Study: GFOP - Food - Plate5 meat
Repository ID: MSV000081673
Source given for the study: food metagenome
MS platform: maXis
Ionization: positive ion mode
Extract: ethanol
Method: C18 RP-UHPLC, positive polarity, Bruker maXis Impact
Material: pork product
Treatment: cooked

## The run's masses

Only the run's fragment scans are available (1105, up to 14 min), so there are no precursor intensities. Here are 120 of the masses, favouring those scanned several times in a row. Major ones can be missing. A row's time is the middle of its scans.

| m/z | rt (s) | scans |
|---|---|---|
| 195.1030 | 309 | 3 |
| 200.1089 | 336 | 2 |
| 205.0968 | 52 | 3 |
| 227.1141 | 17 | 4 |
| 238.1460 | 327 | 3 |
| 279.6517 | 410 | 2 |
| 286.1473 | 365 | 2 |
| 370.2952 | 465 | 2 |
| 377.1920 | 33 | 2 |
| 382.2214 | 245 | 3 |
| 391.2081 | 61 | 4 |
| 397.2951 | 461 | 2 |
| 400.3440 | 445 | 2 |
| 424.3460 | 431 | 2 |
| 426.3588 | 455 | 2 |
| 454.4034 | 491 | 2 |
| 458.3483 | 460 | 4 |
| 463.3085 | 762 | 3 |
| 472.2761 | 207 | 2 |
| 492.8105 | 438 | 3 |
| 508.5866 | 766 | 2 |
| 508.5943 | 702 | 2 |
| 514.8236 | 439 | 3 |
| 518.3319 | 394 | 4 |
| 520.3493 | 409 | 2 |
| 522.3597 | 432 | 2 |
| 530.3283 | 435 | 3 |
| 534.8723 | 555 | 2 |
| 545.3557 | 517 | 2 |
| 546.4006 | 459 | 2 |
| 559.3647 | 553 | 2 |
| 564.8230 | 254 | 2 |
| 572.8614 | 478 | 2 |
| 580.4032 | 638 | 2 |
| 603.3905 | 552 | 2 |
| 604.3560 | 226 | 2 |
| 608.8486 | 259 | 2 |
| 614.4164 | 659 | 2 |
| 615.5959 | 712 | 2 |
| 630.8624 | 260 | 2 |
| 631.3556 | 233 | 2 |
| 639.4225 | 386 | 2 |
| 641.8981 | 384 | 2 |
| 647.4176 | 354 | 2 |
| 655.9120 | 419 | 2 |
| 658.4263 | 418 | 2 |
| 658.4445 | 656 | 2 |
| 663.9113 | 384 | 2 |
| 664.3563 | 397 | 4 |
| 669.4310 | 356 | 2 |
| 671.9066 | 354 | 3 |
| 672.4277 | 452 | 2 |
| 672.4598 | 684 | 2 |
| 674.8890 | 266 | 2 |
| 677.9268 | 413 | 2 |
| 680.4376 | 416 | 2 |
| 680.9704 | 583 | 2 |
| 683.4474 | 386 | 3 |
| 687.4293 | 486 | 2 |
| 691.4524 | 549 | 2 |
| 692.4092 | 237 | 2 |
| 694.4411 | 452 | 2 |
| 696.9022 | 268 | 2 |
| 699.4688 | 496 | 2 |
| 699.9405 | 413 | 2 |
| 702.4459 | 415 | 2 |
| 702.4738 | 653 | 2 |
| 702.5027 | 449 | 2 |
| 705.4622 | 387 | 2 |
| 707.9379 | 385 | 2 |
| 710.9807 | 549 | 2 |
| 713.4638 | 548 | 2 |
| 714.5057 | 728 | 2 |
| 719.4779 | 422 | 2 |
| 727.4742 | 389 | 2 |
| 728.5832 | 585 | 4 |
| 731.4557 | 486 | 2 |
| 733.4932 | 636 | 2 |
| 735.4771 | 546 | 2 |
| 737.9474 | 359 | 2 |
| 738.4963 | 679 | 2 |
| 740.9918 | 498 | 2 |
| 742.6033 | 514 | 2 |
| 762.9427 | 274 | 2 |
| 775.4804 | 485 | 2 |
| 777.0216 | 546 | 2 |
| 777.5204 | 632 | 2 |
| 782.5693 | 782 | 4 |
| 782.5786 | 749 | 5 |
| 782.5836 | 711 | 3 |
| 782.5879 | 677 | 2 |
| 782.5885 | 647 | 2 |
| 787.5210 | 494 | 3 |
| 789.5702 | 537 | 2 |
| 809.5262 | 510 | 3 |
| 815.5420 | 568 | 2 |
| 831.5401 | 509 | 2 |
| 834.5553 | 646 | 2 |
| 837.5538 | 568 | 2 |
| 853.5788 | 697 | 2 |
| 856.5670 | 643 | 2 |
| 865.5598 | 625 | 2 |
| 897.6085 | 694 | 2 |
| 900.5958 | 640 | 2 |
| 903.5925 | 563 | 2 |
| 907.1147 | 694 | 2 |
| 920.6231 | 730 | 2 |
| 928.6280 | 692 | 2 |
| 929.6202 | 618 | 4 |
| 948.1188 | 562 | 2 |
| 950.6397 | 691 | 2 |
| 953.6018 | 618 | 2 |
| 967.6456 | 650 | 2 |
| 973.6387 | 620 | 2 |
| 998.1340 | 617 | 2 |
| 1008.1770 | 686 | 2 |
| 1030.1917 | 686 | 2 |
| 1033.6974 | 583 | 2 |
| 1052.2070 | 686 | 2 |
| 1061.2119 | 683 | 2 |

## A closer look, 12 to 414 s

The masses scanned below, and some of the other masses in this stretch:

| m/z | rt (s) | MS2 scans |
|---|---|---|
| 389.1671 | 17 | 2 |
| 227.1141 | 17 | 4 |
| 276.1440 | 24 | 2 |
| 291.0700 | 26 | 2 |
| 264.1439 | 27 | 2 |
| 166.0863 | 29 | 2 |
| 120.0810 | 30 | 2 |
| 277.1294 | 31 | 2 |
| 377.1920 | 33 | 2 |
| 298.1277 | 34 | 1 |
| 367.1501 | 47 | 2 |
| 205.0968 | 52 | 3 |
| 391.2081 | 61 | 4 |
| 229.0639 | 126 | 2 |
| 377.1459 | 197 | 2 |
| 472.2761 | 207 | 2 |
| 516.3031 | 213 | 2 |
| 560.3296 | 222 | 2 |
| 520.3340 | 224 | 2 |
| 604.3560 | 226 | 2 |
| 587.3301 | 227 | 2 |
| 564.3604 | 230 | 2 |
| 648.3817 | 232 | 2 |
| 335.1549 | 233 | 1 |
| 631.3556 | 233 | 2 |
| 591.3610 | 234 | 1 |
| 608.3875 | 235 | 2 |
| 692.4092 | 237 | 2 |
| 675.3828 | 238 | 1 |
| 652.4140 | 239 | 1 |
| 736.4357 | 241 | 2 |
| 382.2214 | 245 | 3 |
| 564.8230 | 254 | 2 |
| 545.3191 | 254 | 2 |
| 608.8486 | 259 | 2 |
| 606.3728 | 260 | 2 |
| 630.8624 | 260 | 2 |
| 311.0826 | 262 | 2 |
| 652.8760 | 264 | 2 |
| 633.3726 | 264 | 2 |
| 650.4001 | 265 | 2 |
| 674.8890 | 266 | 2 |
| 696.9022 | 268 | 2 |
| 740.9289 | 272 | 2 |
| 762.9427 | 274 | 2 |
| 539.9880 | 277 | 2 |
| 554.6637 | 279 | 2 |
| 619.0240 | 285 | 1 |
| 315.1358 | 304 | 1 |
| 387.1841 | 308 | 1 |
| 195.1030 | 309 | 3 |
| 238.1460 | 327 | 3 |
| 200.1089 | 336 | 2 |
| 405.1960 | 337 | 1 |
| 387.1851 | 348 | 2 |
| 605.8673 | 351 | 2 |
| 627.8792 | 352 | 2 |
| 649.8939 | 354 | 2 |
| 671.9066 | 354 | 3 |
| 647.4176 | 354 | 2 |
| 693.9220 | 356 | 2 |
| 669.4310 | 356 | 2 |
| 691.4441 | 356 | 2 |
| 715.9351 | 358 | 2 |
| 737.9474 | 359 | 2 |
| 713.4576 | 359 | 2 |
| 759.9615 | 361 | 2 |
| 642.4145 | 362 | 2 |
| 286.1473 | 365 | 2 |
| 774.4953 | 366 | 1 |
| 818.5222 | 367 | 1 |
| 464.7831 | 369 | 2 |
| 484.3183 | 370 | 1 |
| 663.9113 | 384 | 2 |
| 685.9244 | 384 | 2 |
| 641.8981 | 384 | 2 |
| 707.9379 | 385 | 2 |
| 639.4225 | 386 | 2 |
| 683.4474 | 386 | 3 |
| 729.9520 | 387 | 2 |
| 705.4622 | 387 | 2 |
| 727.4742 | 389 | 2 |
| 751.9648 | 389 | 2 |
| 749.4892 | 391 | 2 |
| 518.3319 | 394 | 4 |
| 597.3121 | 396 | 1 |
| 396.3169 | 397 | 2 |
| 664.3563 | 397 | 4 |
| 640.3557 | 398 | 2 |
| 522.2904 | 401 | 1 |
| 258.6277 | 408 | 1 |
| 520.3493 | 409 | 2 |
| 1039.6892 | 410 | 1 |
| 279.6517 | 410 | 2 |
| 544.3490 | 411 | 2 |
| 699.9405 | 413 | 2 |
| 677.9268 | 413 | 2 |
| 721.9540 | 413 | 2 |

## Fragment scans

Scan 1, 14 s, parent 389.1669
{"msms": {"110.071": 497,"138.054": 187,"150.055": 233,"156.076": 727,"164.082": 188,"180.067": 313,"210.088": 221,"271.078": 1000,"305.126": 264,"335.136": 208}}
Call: Ion C15H25N4O8+, likely [M+H]+ of C15H24N4O8; structure open. This scan alone may not settle the call. Confidence 0.80.
Peaks: 110.071: C5H8N3+; 150.055: C8H8NO2+; 156.076: C6H10N3O2+; 164.082: C8H10N3O+; 180.067: C9H10NO3+; 210.088: C9H12N3O3+; 335.136: C15H19N4O5+ loss of 3 H2O
Candidates for C15H24N4O8 [M+H]+, with the chance of each: O=C(CCNCC(=O)C(O)C(O)C(O)CO)NC(Cc1cnc[nH]1)C(=O)O (in silico) (12%); not listed (88%)

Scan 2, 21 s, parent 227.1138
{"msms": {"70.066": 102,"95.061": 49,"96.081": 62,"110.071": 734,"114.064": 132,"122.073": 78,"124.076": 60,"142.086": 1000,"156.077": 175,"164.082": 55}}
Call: Tentative composition C9H15N4O3+. This scan alone may not settle the call. Confidence 0.58.
Peaks: 70.066: C4H8N+; 95.061: C5H7N2+; 96.081: C6H10N+; 110.071: C5H8N3+; 122.073: C6H8N3+; 124.076: C7H10NO+; 142.086: C7H12NO2+ loss of C2H3N3O; 156.077: C6H10N3O2+ loss of C3H5NO; 164.082: C8H10N3O+ loss of CH5NO2
Candidates for C9H14N4O3 [M+H]+, with the chance of each: Carnosine, NCCC(=O)NC(Cc1cnc[nH]1)C(=O)O (44%); not listed (56%)

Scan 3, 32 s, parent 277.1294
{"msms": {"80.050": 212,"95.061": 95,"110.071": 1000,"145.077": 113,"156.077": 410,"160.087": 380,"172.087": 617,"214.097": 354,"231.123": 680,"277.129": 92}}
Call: Likely O=C(CCn1cccc1)NC(Cc1cnc[nH]1)C(=O)O (C13H16N4O3, [M+H]+). Confidence 0.75.
Peaks: 80.050: C5H6N+ from *Cn1cccc1; 95.061: C5H7N2+; 110.071: C5H8N3+ histidine immonium; 145.077: C9H9N2+; 156.077: C6H10N3O2+ from *NC(Cc1cnc[nH]1)C(=O)O; 160.087: C9H10N3+; 172.087: C10H10N3+; 214.097: C12H12N3O+ loss of CH5NO2; 231.123: C12H15N4O+ loss of CH2O2; 277.129: C13H17N4O3+ (precursor)
Candidates for C13H16N4O3 [M+H]+, with the chance of each: O=C(CCn1cccc1)NC(Cc1cnc[nH]1)C(=O)O (75%); not listed (25%)

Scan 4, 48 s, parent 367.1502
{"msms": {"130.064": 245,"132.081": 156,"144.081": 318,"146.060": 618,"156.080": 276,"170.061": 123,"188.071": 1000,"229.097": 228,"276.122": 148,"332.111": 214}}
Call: Likely 1-beta-D-Glucopyranosyl-L-tryptophan, NC(Cc1cn(C2OC(CO)C(O)C(O)C2O)c2ccccc12)C(=O)O (C17H22N2O7, [M+H]+). Confidence 0.71.
Peaks: 130.064: C9H8N+ indolylmethyl (quinolinium); 132.081: C9H10N+; 144.081: C10H10N+; 146.060: C9H8NO+; 156.080: C11H10N+; 170.061: C11H8NO+; 188.071: C11H10NO2+; 229.097: C13H13N2O2+; 332.111: C17H18NO6+ loss of H2O + NH3
Candidates for C17H22N2O7 [M+H]+, with the chance of each: 1-beta-D-Glucopyranosyl-L-tryptophan, NC(Cc1cn(C2OC(CO)C(O)C(O)C2O)c2ccccc12)C(=O)O (71%); Tryptophan 2-C-mannoside, NC(Cc1c(C2OC(CO)C(O)C(O)C2O)[nH]c2ccccc12)C(=O)O (9%); not listed (20%)

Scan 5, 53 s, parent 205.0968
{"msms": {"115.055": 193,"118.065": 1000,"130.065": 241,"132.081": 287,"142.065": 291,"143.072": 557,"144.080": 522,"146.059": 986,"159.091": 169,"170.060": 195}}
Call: Likely Tryptophan, NC(Cc1c[nH]c2ccccc12)C(=O)O (C11H12N2O2, [M+H]+). Confidence 0.72. Class: Indoles and derivatives.
Peaks: 115.055: C9H7+ loss of C2H6N2O2; 118.065: C8H8N+ from *c1c[nH]c2ccccc12; 130.065: C9H8N+ indolylmethyl (quinolinium); 132.081: C9H10N+ from *Cc1c[nH]c2ccccc12; 142.065: C10H8N+ loss of CH5NO2; 144.080: C10H10N+ loss of CH3NO2; 146.059: C9H8NO+ loss of C2H5NO; 159.091: C10H11N2+ tryptophan immonium; 170.060: C11H8NO+ loss of H2O + NH3
Candidates for C11H12N2O2 [M+H]+, with the chance of each: Tryptophan, NC(Cc1c[nH]c2ccccc12)C(=O)O (72%); not listed (28%)

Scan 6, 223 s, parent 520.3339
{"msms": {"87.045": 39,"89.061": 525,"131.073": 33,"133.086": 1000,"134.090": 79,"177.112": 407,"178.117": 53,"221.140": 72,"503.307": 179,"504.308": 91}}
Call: Likely undecaethylene glycol, OCCOCCOCCOCCOCCOCCOCCOCCOCCOCCOCCO (C22H46O12, [M+NH4]+). Confidence 0.85.
Peaks: 89.061: C4H9O2+ from *CCOCCO; 177.112: C8H17O4+ from *CCOCCOCCOCCO; 221.140: C10H21O5+ from *CCOCCOCCOCCOCCO; 503.307: C22H47O12+ loss of NH3; 504.308: C21H46NO12+ loss of CH4
Candidates for C22H46O12 [M+NH4]+, with the chance of each: undecaethylene glycol, OCCOCCOCCOCCOCCOCCOCCOCCOCCOCCOCCO (85%); not listed (15%)

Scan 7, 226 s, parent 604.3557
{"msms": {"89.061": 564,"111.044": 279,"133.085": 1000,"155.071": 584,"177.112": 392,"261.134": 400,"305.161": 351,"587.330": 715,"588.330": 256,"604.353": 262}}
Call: Composition C26H54NO14+; not identified further. This scan alone may not settle the call. Confidence 0.92.
Peaks: 89.061: C4H9O2+; 111.044: C6H7O2+; 155.071: C8H11O3+; 177.112: C8H17O4+; 261.134: C12H21O6+; 305.161: C14H25O7+; 587.330: C26H51O14+ loss of NH3; 588.330: C25H50NO14+ loss of CH4; 604.353: C26H54NO14+ (precursor)

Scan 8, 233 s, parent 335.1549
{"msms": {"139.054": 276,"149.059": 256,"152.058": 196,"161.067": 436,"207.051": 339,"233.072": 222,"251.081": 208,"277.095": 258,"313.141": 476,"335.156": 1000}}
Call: Reads as metal adduct ion. Confidence 0.70.

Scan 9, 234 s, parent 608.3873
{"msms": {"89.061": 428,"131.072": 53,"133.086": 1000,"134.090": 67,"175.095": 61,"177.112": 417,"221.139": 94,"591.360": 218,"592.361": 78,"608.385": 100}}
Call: Likely HO-PEG13-OH, OCCOCCOCCOCCOCCOCCOCCOCCOCCOCCOCCOCCOCCO (C26H54O14, [M+NH4]+). Confidence 0.86.
Peaks: 89.061: C4H9O2+ from *CCOCCO; 131.072: C6H11O3+; 175.095: C8H15O4+; 177.112: C8H17O4+ from *CCOCCOCCOCCO; 221.139: C10H21O5+ from *CCOCCOCCOCCOCCO; 591.360: C26H55O14+ loss of NH3; 608.385: C26H58NO14+ (precursor)
Candidates for C26H54O14 [M+NH4]+, with the chance of each: HO-PEG13-OH, OCCOCCOCCOCCOCCOCCOCCOCCOCCOCCOCCOCCOCCO (86%); not listed (14%)

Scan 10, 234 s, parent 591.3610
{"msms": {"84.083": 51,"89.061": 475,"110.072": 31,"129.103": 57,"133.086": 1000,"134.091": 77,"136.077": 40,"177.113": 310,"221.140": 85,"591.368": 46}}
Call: Comes out with scan 9, and the two masses fit one molecule, C26H54O14, as [M+NH4]+ there and [M+H]+ here. Likely HO-PEG13-OH, OCCOCCOCCOCCOCCOCCOCCOCCOCCOCCOCCOCCOCCO (C26H54O14, [M+H]+). This scan alone may not settle the call. Confidence 0.76.
Peaks: 89.061: C4H9O2+ from *CCOCCO; 177.113: C8H17O4+ from *CCOCCOCCOCCO; 221.140: C10H21O5+ from *CCOCCOCCOCCOCCO; 591.368: C26H55O14+ (precursor)
Candidates for C26H54O14 [M+H]+, with the chance of each: HO-PEG13-OH, OCCOCCOCCOCCOCCOCCOCCOCCOCCOCCOCCOCCOCCO (76%); not listed (24%)

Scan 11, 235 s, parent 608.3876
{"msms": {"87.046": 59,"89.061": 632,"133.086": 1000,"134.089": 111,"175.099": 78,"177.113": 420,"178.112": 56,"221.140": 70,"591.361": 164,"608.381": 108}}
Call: Likely HO-PEG13-OH, OCCOCCOCCOCCOCCOCCOCCOCCOCCOCCOCCOCCOCCO (C26H54O14, [M+NH4]+). Confidence 0.84. Class: Organooxygen compounds.
Peaks: 87.046: C4H7O2+; 89.061: C4H9O2+ from *CCOCCO; 175.099: C8H15O4+; 177.113: C8H17O4+ from *CCOCCOCCOCCO; 221.140: C10H21O5+ from *CCOCCOCCOCCOCCO; 591.361: C26H55O14+ loss of NH3; 608.381: C26H58NO14+ (precursor)
Candidates for C26H54O14 [M+NH4]+, with the chance of each: HO-PEG13-OH, OCCOCCOCCOCCOCCOCCOCCOCCOCCOCCOCCOCCOCCO (84%); not listed (16%)

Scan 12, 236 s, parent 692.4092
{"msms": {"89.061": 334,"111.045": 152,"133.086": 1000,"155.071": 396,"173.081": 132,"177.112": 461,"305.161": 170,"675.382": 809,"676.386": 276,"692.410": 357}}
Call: Tentative composition C30H62NO16+. Confidence 0.52.
Peaks: 89.061: C4H9O2+; 111.045: C6H7O2+; 155.071: C8H11O3+; 173.081: C8H13O4+; 177.112: C8H17O4+; 305.161: C14H25O7+; 675.382: C30H59O16+ loss of NH3; 692.410: C30H62NO16+ (precursor)

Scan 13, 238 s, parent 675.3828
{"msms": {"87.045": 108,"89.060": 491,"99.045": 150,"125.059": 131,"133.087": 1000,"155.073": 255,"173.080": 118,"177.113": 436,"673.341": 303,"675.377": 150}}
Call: Tentative composition C30H59O16+. Another ion of the same compound would help confirm this. Confidence 0.90.
Peaks: 87.045: C4H7O2+; 89.060: C4H9O2+; 99.045: C5H7O2+; 125.059: C7H9O2+; 155.073: C8H11O3+; 173.080: C8H13O4+; 177.113: C8H17O4+; 675.377: C30H59O16+ (precursor)

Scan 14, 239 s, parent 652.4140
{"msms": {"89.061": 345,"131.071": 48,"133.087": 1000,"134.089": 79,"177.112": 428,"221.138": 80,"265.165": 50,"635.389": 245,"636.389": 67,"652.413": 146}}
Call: Likely HO-PEG14-OH, OCCOCCOCCOCCOCCOCCOCCOCCOCCOCCOCCOCCOCCOCCO (C28H58O15, [M+NH4]+). Confidence 0.86.
Peaks: 89.061: C4H9O2+ from *CCOCCO; 131.071: C6H11O3+; 177.112: C8H17O4+ from *CCOCCOCCOCCO; 221.138: C10H21O5+ from *CCOCCOCCOCCOCCO; 265.165: C12H25O6+ from *CCOCCOCCOCCOCCOCCO; 635.389: C28H59O15+ loss of NH3; 636.389: C27H58NO15+ loss of CH4; 652.413: C28H62NO15+ (precursor)
Candidates for C28H58O15 [M+NH4]+, with the chance of each: HO-PEG14-OH, OCCOCCOCCOCCOCCOCCOCCOCCOCCOCCOCCOCCOCCOCCO (86%); not listed (14%)

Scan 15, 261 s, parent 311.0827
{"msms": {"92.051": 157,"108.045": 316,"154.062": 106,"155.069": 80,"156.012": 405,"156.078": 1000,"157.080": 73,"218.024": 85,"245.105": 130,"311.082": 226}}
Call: Likely Sulfadimethoxine, COc1cc(NS(=O)(=O)c2ccc(N)cc2)nc(OC)n1 (C12H14N4O4S, [M+H]+). Confidence 0.72. Class: Benzene and substituted derivatives. This scan alone may not settle the call.
Peaks: 92.051: C6H6N+ from *c1ccc(N)cc1; 108.045: C6H6NO+; 154.062: C6H8N3O2+ from *Nc1cc(OC)nc(OC)n1; 156.012: C6H6NO2S+ from *S(=O)(=O)c1ccc(N)cc1; 156.078: C6H10N3O2+ from *Nc1cc(OC)nc(OC)n1; 218.024: C6H8N3O4S+ from *S(=O)(=O)Nc1cc(OC)nc(OC)n1; 245.105: C12H13N4O2+ loss of H2O2S; 311.082: C12H15N4O4S+ (precursor)
Candidates for C12H14N4O4S [M+H]+, with the chance of each: Sulfadimethoxine, COc1cc(NS(=O)(=O)c2ccc(N)cc2)nc(OC)n1 (72%); sulphamoprine, COc1cc(OC)nc(NS(=O)(=O)c2ccc(N)cc2)n1 (8%); Sulfadoxine, COc1ncnc(NS(=O)(=O)c2ccc(N)cc2)c1OC (5%); not listed (15%)

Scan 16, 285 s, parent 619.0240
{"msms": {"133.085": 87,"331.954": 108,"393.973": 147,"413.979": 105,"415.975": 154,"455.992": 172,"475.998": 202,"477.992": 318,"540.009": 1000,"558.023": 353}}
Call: Reads as inorganic or metal-containing ion. Confidence 0.80.

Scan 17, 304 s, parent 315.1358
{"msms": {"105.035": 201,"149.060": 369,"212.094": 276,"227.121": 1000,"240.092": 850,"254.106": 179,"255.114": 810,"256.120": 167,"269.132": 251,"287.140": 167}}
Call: Tentative composition C17H19N2O4+. Confidence 0.66.
Peaks: 105.035: C7H5O+; 149.060: C9H9O2+; 212.094: C10H14NO4+; 227.121: C14H15N2O+ loss of C3H4O3; 255.114: C15H15N2O2+ loss of C2H4O2; 269.132: C16H17N2O2+ loss of CH2O2; 287.140: C16H19N2O3+ loss of CO
Candidates for C17H18N2O4 [M+H]+, with the chance of each: DMCM, CCc1c(C(=O)OC)ncc2[nH]c3cc(OC)c(OC)cc3c12 (11%); not listed (89%)

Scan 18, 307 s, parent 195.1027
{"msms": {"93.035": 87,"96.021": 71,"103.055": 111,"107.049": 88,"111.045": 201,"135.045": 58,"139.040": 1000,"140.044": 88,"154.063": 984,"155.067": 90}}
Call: Composition C11H15O3+; not identified further. Confidence 1.00.
Peaks: 93.035: C6H5O+; 103.055: C8H7+ loss of C3H8O3; 107.049: C7H7O+ loss of C4H8O2; 111.045: C6H7O2+ loss of C5H8O; 135.045: C8H7O2+ loss of C3H8O; 139.040: C7H7O3+ loss of C4H8

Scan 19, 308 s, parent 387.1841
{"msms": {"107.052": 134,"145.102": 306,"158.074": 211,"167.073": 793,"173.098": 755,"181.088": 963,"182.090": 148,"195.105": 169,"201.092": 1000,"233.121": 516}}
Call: [M+H-H2O]+ of C22H28O7; a weak lead is Fragransin B2, COc1cc(C2OC(c3cc(OC)c(O)c(OC)c3)C(C)C2C)cc(OC)c1O or something close to it. Confidence 0.66.
Peaks: 145.102: C11H13+; 167.073: C9H11O3+; 173.098: C12H13O+; 181.088: C10H13O3+; 195.105: C11H15O3+; 201.092: C13H13O2+; 233.121: C14H17O3+
Candidates for C22H28O7 [M+H-H2O]+, with the chance of each: Fragransin B2, COc1cc(C2OC(c3cc(OC)c(O)c(OC)c3)C(C)C2C)cc(OC)c1O (23%); COc1cc(C2OC(c3cc(O)c(OC)c(OC)c3)C(C)C2C)cc(OC)c1O (in silico) (4%); not listed (73%)

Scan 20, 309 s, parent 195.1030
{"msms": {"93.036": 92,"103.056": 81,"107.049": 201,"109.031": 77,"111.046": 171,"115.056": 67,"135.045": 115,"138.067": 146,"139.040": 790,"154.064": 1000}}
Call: Composition C11H15O3+; not identified further. Confidence 1.00.
Peaks: 93.036: C6H5O+; 103.056: C8H7+ loss of C3H8O3; 107.049: C7H7O+ loss of C4H8O2; 109.031: C6H5O2+ loss of C5H10O; 111.046: C6H7O2+ loss of C5H8O; 115.056: C9H7+; 135.045: C8H7O2+ loss of C3H8O; 139.040: C7H7O3+ loss of C4H8

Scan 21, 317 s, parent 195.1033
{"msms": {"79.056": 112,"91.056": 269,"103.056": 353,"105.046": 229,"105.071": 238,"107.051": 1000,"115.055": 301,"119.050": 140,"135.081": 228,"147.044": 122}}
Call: Ion C11H15O3+, likely [M+H]+ of C11H14O3; structure open. Confidence 0.76.
Peaks: 79.056: C6H7+; 91.056: C7H7+; 103.056: C8H7+ loss of C3H8O3; 105.071: C8H9+ loss of C3H6O3; 107.051: C7H7O+ loss of C4H8O2; 115.055: C9H7+; 119.050: C8H7O+ loss of C3H8O2; 135.081: C9H11O+ loss of C2H4O2; 147.044: C9H7O2+

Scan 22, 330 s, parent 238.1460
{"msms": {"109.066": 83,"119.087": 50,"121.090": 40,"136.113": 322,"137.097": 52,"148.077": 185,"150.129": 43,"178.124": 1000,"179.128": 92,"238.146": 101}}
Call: Ion C13H20NO3+, likely [M+H]+ of C13H19NO3; structure open. Confidence 0.86.
Peaks: 109.066: C7H9O+; 119.087: C9H11+; 136.113: C9H14N+; 137.097: C9H13O+; 148.077: C9H10NO+ loss of C4H10O2; 150.129: C10H16N+ loss of C3H4O3; 178.124: C11H16NO+ loss of C2H4O2; 238.146: C13H20NO3+ (precursor)

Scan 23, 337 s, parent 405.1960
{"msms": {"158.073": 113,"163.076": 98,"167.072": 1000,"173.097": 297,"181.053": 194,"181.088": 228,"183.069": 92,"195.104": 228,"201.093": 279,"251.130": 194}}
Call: Likely Fragransin B2, COc1cc(C2OC(c3cc(OC)c(O)c(OC)c3)C(C)C2C)cc(OC)c1O (C22H28O7, [M+H]+). Confidence 0.72. Class: Furanoid lignans.
Peaks: 163.076: C10H11O2+; 167.072: C9H11O3+; 173.097: C12H13O+; 181.088: C10H13O3+; 195.104: C11H15O3+; 201.093: C13H13O2+; 251.130: C14H19O4+ from *C1OC(c2cc(OC)c(O)c(OC)c2)C(C)C1C
Candidates for C22H28O7 [M+H]+, with the chance of each: Fragransin B2, COc1cc(C2OC(c3cc(OC)c(O)c(OC)c3)C(C)C2C)cc(OC)c1O (72%); not listed (28%)

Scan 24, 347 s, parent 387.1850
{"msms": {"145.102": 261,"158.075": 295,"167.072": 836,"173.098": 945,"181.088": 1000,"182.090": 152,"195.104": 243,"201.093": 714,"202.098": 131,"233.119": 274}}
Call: [M+H-H2O]+ of C22H28O7; a weak lead is Fragransin B2, COc1cc(C2OC(c3cc(OC)c(O)c(OC)c3)C(C)C2C)cc(OC)c1O or something close to it. Confidence 0.66.
Peaks: 145.102: C11H13+; 167.072: C9H11O3+; 173.098: C12H13O+; 181.088: C10H13O3+; 195.104: C11H15O3+; 201.093: C13H13O2+; 233.119: C14H17O3+
Candidates for C22H28O7 [M+H-H2O]+, with the chance of each: Fragransin B2, COc1cc(C2OC(c3cc(OC)c(O)c(OC)c3)C(C)C2C)cc(OC)c1O (36%); COc1cc(C2OC(c3cc(O)c(OC)c(OC)c3)C(C)C2C)cc(OC)c1O (in silico) (4%); not listed (60%)

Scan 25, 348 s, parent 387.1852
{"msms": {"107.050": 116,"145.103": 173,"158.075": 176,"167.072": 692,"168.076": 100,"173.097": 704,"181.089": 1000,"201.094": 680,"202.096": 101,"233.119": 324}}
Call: [M+H-H2O]+ of C22H28O7; a weak lead is Fragransin B2, COc1cc(C2OC(c3cc(OC)c(O)c(OC)c3)C(C)C2C)cc(OC)c1O or something close to it. Confidence 0.66.
Peaks: 107.050: C7H7O+; 145.103: C11H13+; 167.072: C9H11O3+; 173.097: C12H13O+; 181.089: C10H13O3+; 201.094: C13H13O2+; 233.119: C14H17O3+
Candidates for C22H28O7 [M+H-H2O]+, with the chance of each: Fragransin B2, COc1cc(C2OC(c3cc(OC)c(O)c(OC)c3)C(C)C2C)cc(OC)c1O (36%); COc1cc(C2OC(c3cc(O)c(OC)c(OC)c3)C(C)C2C)cc(OC)c1O (in silico) (4%); not listed (60%)

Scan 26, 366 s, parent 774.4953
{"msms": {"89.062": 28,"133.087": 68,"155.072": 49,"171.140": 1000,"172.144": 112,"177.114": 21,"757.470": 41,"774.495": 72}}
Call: [M+NH4]+ of C36H68O16; best candidate, uncertain: CCCCCCCC(=O)OCCOCCOCCOCCOCCOCCOCCOCCOCCOCCOCCOC(=O)CCCCC(=O)O. Confidence 0.68.
Peaks: 155.072: C8H11O3+; 171.140: C10H19O2+; 757.470: C36H69O16+ loss of NH3; 774.495: C36H72NO16+ (precursor)
Candidates for C36H68O16 [M+NH4]+, with the chance of each: CCCCCCCC(=O)OCCOCCOCCOCCOCCOCCOCCOCCOCCOCCOCCOC(=O)CCCCC(=O)O (68%); not listed (32%)

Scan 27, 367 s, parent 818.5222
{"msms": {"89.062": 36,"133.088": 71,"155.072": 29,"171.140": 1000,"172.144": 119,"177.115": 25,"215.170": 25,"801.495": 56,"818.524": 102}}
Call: Ion C38H76NO17+, likely [M+NH4]+ of C38H72O17; structure open. Confidence 0.76.
Peaks: 171.140: C10H19O2+; 801.495: C38H73O17+ loss of NH3; 818.524: C38H76NO17+ (precursor)
Candidates for C38H72O17 [M+NH4]+, with the chance of each: CCCCCCCC(=O)OCCOCCOCCOCCOCCOCCOCCOCCOCCOCCOCCOCCOC(=O)CCCCC(=O)O (50%); CCCCC(CC)C(=O)OCCOCCOCCOCCOCCOCCOCCOCCOCCOCCOCCOCCOC(=O)CCCCC(=O)O (4%); not listed (46%)

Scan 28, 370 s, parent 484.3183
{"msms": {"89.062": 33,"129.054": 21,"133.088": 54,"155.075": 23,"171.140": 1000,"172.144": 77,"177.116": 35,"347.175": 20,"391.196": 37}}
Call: Likely CCCCCCCC(=O)OCCOCCOCCOCCOCCOCCOCC(=O)O (C22H42O10, [M+NH4]+). Confidence 0.75. Class: Carboxylic acids and derivatives.
Peaks: 171.140: C10H19O2+ from *CCOC(=O)CCCCCCC
Candidates for C22H42O10 [M+NH4]+, with the chance of each: CCCCCCCC(=O)OCCOCCOCCOCCOCCOCCOCC(=O)O (75%); not listed (25%)

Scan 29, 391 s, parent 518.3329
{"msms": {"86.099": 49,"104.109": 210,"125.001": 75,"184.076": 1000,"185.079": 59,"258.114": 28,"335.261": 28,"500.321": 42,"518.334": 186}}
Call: Ion C26H49NO7P+, likely [M+H]+ of C26H48NO7P; structure open. Confidence 0.89.
Peaks: 125.001: C2H6O4P+; 500.321: C26H47NO6P+ loss of H2O

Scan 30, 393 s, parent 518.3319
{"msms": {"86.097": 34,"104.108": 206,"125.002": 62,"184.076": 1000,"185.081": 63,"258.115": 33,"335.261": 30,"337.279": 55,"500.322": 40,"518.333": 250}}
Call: Ion C26H49NO7P+, likely [M+H]+ of C26H48NO7P; structure open. Confidence 0.88.
Peaks: 104.108: C5H14NO+; 125.002: C2H6O4P+

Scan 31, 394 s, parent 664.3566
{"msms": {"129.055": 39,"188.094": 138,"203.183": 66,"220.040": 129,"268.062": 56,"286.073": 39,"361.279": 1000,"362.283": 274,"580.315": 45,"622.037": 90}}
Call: Ion C31H55NO12P+, likely [M+H]+ of C31H54NO12P; structure open. Confidence 0.88.
Peaks: 188.094: C8H14NO4+; 203.183: C15H23+
Candidates for C31H54NO12P [M+H]+, with the chance of each: CCCCCC=CCC=CCC=CCC=CCCCC(=O)OC(CO)COP(=O)(O)OCCNCC1(O)OCC(O)C(O)C1O (in silico) (15%); CCCCCC=CCC=CCC=CCC=CCCCC(=O)OCC(O)COP(=O)(O)OCCNCC1(O)OCC(O)C(O)C1O (in silico) (6%); not listed (79%)

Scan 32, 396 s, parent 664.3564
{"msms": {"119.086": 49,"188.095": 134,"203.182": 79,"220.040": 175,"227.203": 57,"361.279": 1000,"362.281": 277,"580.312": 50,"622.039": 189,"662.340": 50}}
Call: Ion C31H55NO12P+, likely [M+H]+ of C31H54NO12P; structure open. Confidence 0.88.
Peaks: 119.086: C9H11+; 203.182: C15H23+; 227.203: C14H27O2+
Candidates for C31H54NO12P [M+H]+, with the chance of each: CCCCCC=CCC=CCC=CCC=CCCCC(=O)OC(CO)COP(=O)(O)OCCNCC1(O)OCC(O)C(O)C1O (in silico) (15%); CCCCCC=CCC=CCC=CCC=CCCCC(=O)OCC(O)COP(=O)(O)OCCNCC1(O)OCC(O)C(O)C1O (in silico) (6%); not listed (79%)

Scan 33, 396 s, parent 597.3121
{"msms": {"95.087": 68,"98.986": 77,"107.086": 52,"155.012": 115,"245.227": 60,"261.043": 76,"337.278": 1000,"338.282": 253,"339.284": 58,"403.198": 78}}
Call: A weak lead: LPI 18:2, C27H49O12P, [M+H]+. This scan alone may not settle the call. Confidence 0.69.
Peaks: 95.087: C7H11+; 98.986: H4O4P+; 107.086: C8H11+; 245.227: C18H29+; 261.043: C13H9O6+; 337.278: C21H37O3+; 403.198: C19H31O9+

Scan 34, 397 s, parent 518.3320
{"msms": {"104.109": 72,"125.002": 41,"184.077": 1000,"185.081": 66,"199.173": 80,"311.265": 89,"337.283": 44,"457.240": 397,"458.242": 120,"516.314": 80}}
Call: Ion C26H49NO7P+, likely [M+H]+ of C26H48NO7P; structure open. This scan alone may not settle the call. Confidence 0.80.
Peaks: 104.109: C5H14NO+; 125.002: C2H6O4P+; 184.077: C12H10NO+

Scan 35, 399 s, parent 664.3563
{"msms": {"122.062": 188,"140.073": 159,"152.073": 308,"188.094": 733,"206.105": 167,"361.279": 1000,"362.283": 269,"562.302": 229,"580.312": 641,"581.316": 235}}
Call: Ion C31H55NO12P+, likely [M+H]+ of C31H54NO12P; structure open. Confidence 0.81.
Peaks: 122.062: C7H8NO+; 140.073: C7H10NO2+; 152.073: C8H10NO2+; 188.094: C8H14NO4+; 206.105: C8H16NO5+
Candidates for C31H54NO12P [M+H]+, with the chance of each: CCCCCC=CCC=CCC=CCC=CCCCC(=O)OC(CO)COP(=O)(O)OCCNCC1(O)OCC(O)C(O)C1O (in silico) (13%); CCCCCC=CCC=CCC=CCC=CCCCC(=O)OCC(O)COP(=O)(O)OCCNCC1(O)OCC(O)C(O)C1O (in silico) (6%); not listed (81%)

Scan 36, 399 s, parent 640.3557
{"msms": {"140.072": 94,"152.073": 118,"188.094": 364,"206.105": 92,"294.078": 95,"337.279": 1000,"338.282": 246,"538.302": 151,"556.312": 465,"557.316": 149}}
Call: Ion C29H55NO12P+, likely [M+H]+ of C29H54NO12P; structure open. This scan alone may not settle the call. Confidence 0.80.
Peaks: 140.072: C7H10NO2+; 152.073: C8H10NO2+; 188.094: C8H14NO4+; 206.105: C8H16NO5+
Candidates for C29H54NO12P [M+H]+, with the chance of each: CCCCCC=CCC=CCCCCCCCC(=O)OCC(O)COP(=O)(O)OCCNCC1(O)OCC(O)C(O)C1O (36%); CCCCCC=CCC=CCCCCCCCC(=O)OC(CO)COP(=O)(O)OCCNCC1(O)OCC(O)C(O)C1O (22%); Hexosyl LPE 18:2, CCCCCC=CCC=CCCCCCCCC(=O)OC(CO)COP(=O)(O)OCCNC1OC(CO)C(O)C(O)C1O (5%); not listed (37%)

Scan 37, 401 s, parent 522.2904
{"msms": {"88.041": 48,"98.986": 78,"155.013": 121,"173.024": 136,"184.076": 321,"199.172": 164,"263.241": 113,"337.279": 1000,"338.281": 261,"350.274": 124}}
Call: Probably LPS 18:2, C24H44NO9P, as [M+H]+. This scan alone may not settle the call. Confidence 0.77.
Peaks: 88.041: C3H6NO2+; 98.986: H4O4P+; 199.172: C12H23O2+; 263.241: C18H31O+; 337.279: C21H37O3+; 350.274: C21H36NO3+

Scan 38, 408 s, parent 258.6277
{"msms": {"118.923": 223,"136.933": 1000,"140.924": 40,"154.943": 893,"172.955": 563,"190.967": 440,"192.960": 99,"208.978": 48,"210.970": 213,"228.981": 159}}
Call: Reads as inorganic or metal-containing ion. Confidence 0.80.

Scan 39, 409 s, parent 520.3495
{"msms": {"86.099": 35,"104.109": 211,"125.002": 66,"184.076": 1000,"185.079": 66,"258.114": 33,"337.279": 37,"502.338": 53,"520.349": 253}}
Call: Ion C26H51NO7P+, likely [M+H]+ of C26H50NO7P; structure open. Confidence 0.98.
Peaks: 104.109: C5H14NO+; 125.002: C2H6O4P+

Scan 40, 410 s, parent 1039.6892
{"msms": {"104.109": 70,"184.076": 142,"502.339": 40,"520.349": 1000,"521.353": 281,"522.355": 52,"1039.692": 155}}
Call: Elutes with scan 39, and together they fit one molecule, C26H50NO7P, as [M+H]+ there and [2M+H]+ here. So this ion is probably C52H101N2O14P2+.

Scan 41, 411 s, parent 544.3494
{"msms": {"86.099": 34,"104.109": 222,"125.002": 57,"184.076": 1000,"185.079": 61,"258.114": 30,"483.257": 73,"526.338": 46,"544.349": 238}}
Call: Probably LPC 20:4, C28H50NO7P, as [M+H]+. Confidence 0.88.
Peaks: 104.109: C5H14NO+; 125.002: C2H6O4P+

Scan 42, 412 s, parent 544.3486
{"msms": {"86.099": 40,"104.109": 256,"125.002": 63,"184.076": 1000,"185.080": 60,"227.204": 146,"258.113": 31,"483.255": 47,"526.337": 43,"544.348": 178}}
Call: Probably LPC 20:4, C28H50NO7P, as [M+H]+. Confidence 0.87.
Peaks: 104.109: C5H14NO+; 227.204: C14H27O2+; 526.337: C28H49NO6P+ loss of H2O; 544.348: C28H51NO7P+ (precursor)

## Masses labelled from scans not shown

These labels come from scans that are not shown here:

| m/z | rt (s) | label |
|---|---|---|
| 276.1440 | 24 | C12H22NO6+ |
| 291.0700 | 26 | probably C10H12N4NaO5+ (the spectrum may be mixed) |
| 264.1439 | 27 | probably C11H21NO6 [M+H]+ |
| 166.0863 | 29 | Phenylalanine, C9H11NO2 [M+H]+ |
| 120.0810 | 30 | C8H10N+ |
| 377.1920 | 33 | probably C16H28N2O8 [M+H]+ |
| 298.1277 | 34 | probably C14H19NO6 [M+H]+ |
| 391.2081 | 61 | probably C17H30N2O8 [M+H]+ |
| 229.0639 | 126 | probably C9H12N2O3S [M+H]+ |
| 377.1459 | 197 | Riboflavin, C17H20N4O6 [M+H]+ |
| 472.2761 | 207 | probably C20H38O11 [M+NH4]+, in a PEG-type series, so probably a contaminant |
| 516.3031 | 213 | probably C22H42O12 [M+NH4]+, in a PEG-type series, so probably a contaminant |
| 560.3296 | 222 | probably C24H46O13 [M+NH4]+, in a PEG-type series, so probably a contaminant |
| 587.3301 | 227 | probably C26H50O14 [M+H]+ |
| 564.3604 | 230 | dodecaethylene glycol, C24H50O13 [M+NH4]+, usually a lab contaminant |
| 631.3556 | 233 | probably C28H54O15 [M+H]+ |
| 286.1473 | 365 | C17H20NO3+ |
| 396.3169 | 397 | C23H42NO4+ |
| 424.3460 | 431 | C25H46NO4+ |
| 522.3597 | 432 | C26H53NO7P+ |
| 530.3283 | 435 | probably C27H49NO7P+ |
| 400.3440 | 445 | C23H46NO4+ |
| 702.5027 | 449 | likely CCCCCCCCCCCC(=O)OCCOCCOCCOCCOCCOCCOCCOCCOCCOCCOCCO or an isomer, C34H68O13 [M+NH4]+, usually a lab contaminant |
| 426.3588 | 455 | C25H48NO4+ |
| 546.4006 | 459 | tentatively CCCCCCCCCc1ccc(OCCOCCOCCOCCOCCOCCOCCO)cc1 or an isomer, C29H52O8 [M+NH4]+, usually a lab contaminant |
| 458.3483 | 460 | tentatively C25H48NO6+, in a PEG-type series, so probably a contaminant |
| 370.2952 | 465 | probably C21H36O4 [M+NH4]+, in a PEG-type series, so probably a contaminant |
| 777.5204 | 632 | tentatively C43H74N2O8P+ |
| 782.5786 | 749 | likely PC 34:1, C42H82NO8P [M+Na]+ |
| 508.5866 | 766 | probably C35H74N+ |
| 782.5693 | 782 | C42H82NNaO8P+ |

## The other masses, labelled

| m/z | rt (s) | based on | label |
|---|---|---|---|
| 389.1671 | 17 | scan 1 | probably C15H24N4O8 [M+H]+ |
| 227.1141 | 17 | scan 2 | tentatively C9H15N4O3+ |
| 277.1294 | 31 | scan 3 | likely O=C(CCn1cccc1)NC(Cc1cnc[nH]1)C(=O)O, C13H16N4O3 [M+H]+ |
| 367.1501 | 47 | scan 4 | likely 1-beta-D-Glucopyranosyl-L-tryptophan, C17H22N2O7 [M+H]+ |
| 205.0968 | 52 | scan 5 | likely Tryptophan, C11H12N2O2 [M+H]+ |
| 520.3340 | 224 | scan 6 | likely undecaethylene glycol, C22H46O12 [M+NH4]+, usually a lab contaminant |
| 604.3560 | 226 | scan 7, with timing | probably [M+NH4]+ of the molecule that gives 587.3301 (C26H50O14) |
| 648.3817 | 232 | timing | probably [M+NH4]+ of the molecule that gives 631.3556 (C28H54O15) |
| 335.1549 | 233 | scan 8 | probably a metal adduct ion |
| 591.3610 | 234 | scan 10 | likely HO-PEG13-OH, C26H54O14 [M+H]+, usually a lab contaminant |
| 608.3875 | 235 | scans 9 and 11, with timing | probably [M+NH4]+ of the molecule that gives 591.3610 (likely HO-PEG13-OH), usually a lab contaminant |
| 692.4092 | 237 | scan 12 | tentatively C30H62NO16+, in a PEG-type series, so probably a contaminant |
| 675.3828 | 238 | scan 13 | tentatively C30H59O16+ |
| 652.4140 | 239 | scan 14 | likely HO-PEG14-OH, C28H58O15 [M+NH4]+, usually a lab contaminant |
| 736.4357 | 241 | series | likely an ethoxylated polymer, in a series with steps of C2H4O |
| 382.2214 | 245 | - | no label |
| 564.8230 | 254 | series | likely an ethoxylated polymer, in a series with steps of C2H4O |
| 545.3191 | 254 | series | likely an ethoxylated polymer, in a series with steps of C2H4O |
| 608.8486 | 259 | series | likely an ethoxylated polymer, in a series with steps of C2H4O |
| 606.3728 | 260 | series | likely an ethoxylated polymer, in a series with steps of C2H4O |
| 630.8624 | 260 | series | likely an ethoxylated polymer, in a series with steps of C2H4O |
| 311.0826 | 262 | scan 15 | likely Sulfadimethoxine, C12H14N4O4S [M+H]+, often an added standard |
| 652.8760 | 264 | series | likely an ethoxylated polymer, in a series with steps of C2H4O |
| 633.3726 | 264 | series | likely an ethoxylated polymer, in a series with steps of C2H4O |
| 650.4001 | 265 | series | likely an ethoxylated polymer, in a series with steps of C2H4O |
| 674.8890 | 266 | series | likely an ethoxylated polymer, in a series with steps of C2H4O |
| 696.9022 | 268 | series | likely an ethoxylated polymer, in a series with steps of C2H4O |
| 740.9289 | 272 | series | likely an ethoxylated polymer, in a series with steps of C2H4O |
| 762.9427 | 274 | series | likely an ethoxylated polymer, in a series with steps of C2H4O |
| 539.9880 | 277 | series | likely an ethoxylated polymer, in a series with steps of C2H4O |
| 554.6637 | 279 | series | likely an ethoxylated polymer, in a series with steps of C2H4O |
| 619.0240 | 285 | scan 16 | probably an inorganic or metal-containing ion |
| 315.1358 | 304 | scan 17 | tentatively C17H19N2O4+ |
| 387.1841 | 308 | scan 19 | tentatively Fragransin B2 or an isomer, C22H28O7 [M+H-H2O]+ |
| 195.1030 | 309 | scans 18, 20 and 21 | probably C11H14O3 [M+H]+ |
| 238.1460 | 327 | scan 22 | probably C13H19NO3 [M+H]+ |
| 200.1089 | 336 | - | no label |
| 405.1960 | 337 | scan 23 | likely Fragransin B2, C22H28O7 [M+H]+ |
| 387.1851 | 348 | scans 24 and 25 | tentatively Fragransin B2 or an isomer, C22H28O7 [M+H-H2O]+ |
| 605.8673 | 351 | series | likely an ethoxylated polymer, in a series with steps of C2H4O |
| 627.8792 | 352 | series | likely an ethoxylated polymer, in a series with steps of C2H4O |
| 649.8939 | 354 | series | likely an ethoxylated polymer, in a series with steps of C2H4O |
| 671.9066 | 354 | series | likely an ethoxylated polymer, in a series with steps of C2H4O |
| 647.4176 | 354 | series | likely an ethoxylated polymer, in a series with steps of C2H4O |
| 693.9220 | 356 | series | likely an ethoxylated polymer, in a series with steps of C2H4O |
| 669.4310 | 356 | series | likely an ethoxylated polymer, in a series with steps of C2H4O |
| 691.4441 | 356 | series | likely an ethoxylated polymer, in a series with steps of C2H4O |
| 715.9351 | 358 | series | likely an ethoxylated polymer, in a series with steps of C2H4O |
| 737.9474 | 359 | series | likely an ethoxylated polymer, in a series with steps of C2H4O |
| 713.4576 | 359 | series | likely an ethoxylated polymer, in a series with steps of C2H4O |
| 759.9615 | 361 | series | likely an ethoxylated polymer, in a series with steps of C2H4O |
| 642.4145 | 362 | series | likely an ethoxylated polymer, in a series with steps of C2H4O |
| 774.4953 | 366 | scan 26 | tentatively CCCCCCCC(=O)OCCOCCOCCOCCOCCOCCOCCOCCOCCOCCOCCOC(=O)CCCCC(=O)O, C36H68O16 [M+NH4]+, usually a lab contaminant |
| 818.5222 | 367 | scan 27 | probably C38H72O17 [M+NH4]+, in a PEG-type series, so probably a contaminant |
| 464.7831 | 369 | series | likely an ethoxylated polymer, in a series with steps of C2H4O |
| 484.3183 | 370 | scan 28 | likely CCCCCCCC(=O)OCCOCCOCCOCCOCCOCCOCC(=O)O, C22H42O10 [M+NH4]+, usually a lab contaminant |
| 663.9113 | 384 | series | likely an ethoxylated polymer, in a series with steps of C2H4O |
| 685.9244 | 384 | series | likely an ethoxylated polymer, in a series with steps of C2H4O |
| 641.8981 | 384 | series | likely an ethoxylated polymer, in a series with steps of C2H4O |
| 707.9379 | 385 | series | likely an ethoxylated polymer, in a series with steps of C2H4O |
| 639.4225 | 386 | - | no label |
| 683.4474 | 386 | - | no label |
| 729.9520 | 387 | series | likely an ethoxylated polymer, in a series with steps of C2H4O |
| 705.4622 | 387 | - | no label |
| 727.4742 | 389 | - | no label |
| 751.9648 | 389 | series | likely an ethoxylated polymer, in a series with steps of C2H4O |
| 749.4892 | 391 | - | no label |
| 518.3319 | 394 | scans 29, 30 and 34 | probably C26H48NO7P [M+H]+ |
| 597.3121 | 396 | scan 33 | tentatively LPI 18:2, C27H49O12P [M+H]+ |
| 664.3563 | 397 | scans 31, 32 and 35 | probably C31H54NO12P [M+H]+ |
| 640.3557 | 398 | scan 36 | probably C29H54NO12P [M+H]+ |
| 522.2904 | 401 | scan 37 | likely LPS 18:2, C24H44NO9P [M+H]+ |
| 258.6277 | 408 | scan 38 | probably an inorganic or metal-containing ion |
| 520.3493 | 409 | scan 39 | probably C26H50NO7P [M+H]+ |
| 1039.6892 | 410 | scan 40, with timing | probably [2M+H]+ of the molecule that gives 520.3493 (C26H50NO7P) |
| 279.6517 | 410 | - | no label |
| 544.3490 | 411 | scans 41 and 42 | likely LPC 20:4, C28H50NO7P [M+H]+ |
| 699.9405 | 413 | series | likely an ethoxylated polymer, in a series with steps of C2H4O |
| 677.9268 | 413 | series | likely an ethoxylated polymer, in a series with steps of C2H4O |
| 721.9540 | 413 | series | likely an ethoxylated polymer, in a series with steps of C2H4O |
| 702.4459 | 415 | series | likely an ethoxylated polymer, in a series with steps of C2H4O |
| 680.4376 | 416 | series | likely an ethoxylated polymer, in a series with steps of C2H4O |
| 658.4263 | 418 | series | likely an ethoxylated polymer, in a series with steps of C2H4O |
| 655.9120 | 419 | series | likely an ethoxylated polymer, in a series with steps of C2H4O |
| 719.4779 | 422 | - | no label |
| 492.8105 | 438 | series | likely an ethoxylated polymer, in a series with steps of C2H4O |
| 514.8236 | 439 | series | likely an ethoxylated polymer, in a series with steps of C2H4O |
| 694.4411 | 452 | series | likely an ethoxylated polymer, in a series with steps of C2H4O |
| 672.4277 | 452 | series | likely an ethoxylated polymer, in a series with steps of C2H4O |
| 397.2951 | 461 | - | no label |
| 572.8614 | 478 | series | likely an ethoxylated polymer, in a series with steps of C2H4O |
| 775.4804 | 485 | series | likely an ethoxylated polymer, in a series with steps of C2H4O |
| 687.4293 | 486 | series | likely an ethoxylated polymer, in a series with steps of C2H4O |
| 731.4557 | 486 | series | likely an ethoxylated polymer, in a series with steps of C2H4O |
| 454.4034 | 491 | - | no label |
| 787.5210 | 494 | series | likely an ethoxylated polymer, in a series with steps of C2H4O |
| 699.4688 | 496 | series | likely an ethoxylated polymer, in a series with steps of C2H4O |
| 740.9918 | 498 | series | likely an ethoxylated polymer, in a series with steps of C2H4O |
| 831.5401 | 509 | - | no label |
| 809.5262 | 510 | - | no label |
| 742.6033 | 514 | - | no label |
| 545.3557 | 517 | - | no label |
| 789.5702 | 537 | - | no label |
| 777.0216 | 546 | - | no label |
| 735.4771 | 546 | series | likely an ethoxylated polymer, in a series with steps of C2H4O |
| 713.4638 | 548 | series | likely an ethoxylated polymer, in a series with steps of C2H4O |
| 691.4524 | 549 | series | likely an ethoxylated polymer, in a series with steps of C2H4O |
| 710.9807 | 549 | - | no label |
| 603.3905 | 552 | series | likely an ethoxylated polymer, in a series with steps of C2H4O |
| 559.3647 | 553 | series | likely an ethoxylated polymer, in a series with steps of C2H4O |
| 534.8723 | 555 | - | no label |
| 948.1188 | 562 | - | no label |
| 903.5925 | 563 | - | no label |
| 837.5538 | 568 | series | likely an ethoxylated polymer, in a series with steps of C2H4O |
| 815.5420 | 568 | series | likely an ethoxylated polymer, in a series with steps of C2H4O |
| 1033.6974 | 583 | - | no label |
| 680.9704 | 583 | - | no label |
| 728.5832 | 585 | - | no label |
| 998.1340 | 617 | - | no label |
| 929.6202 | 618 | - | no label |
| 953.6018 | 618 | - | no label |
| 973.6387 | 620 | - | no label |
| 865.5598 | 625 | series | likely an ethoxylated polymer, in a series with steps of C2H4O |
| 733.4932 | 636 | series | likely an ethoxylated polymer, in a series with steps of C2H4O |
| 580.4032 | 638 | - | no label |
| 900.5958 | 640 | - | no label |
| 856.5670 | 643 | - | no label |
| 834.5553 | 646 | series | likely an ethoxylated polymer, in a series with steps of C2H4O |
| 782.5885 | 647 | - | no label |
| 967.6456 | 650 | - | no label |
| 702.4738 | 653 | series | likely an ethoxylated polymer, in a series with steps of C2H4O |
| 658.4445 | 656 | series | likely an ethoxylated polymer, in a series with steps of C2H4O |
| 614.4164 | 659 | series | likely an ethoxylated polymer, in a series with steps of C2H4O |
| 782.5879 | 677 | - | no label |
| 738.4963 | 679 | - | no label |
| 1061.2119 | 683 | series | likely an ethoxylated polymer, in a series with steps of C2H4O |
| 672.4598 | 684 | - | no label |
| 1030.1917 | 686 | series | likely an ethoxylated polymer, in a series with steps of C2H4O |
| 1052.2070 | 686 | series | likely an ethoxylated polymer, in a series with steps of C2H4O |
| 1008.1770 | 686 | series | likely an ethoxylated polymer, in a series with steps of C2H4O |
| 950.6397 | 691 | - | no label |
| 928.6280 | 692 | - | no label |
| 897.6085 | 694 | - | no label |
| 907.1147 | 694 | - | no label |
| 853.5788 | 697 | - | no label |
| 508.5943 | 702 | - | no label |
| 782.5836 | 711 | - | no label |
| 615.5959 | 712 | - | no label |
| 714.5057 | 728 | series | likely an ethoxylated polymer, in a series with steps of C2H4O |
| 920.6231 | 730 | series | likely an ethoxylated polymer, in a series with steps of C2H4O |
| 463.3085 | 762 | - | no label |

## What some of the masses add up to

- At 227 s, 2 masses probably come from one molecule, C26H50O14: 587.3301 [M+H]+ and 604.3560 [M+NH4]+.
- At 233 s, 2 masses probably come from one molecule, C28H54O15: 631.3556 [M+H]+ and 648.3817 [M+NH4]+.
- At 234 s, 2 masses probably come from one molecule, likely HO-PEG13-OH (C26H54O14), usually a lab contaminant: 591.3610 [M+H]+ and 608.3875 [M+NH4]+.
- At 409 s, 2 masses probably come from one molecule, C26H50NO7P: 520.3493 [M+H]+ and 1039.6892 [2M+H]+.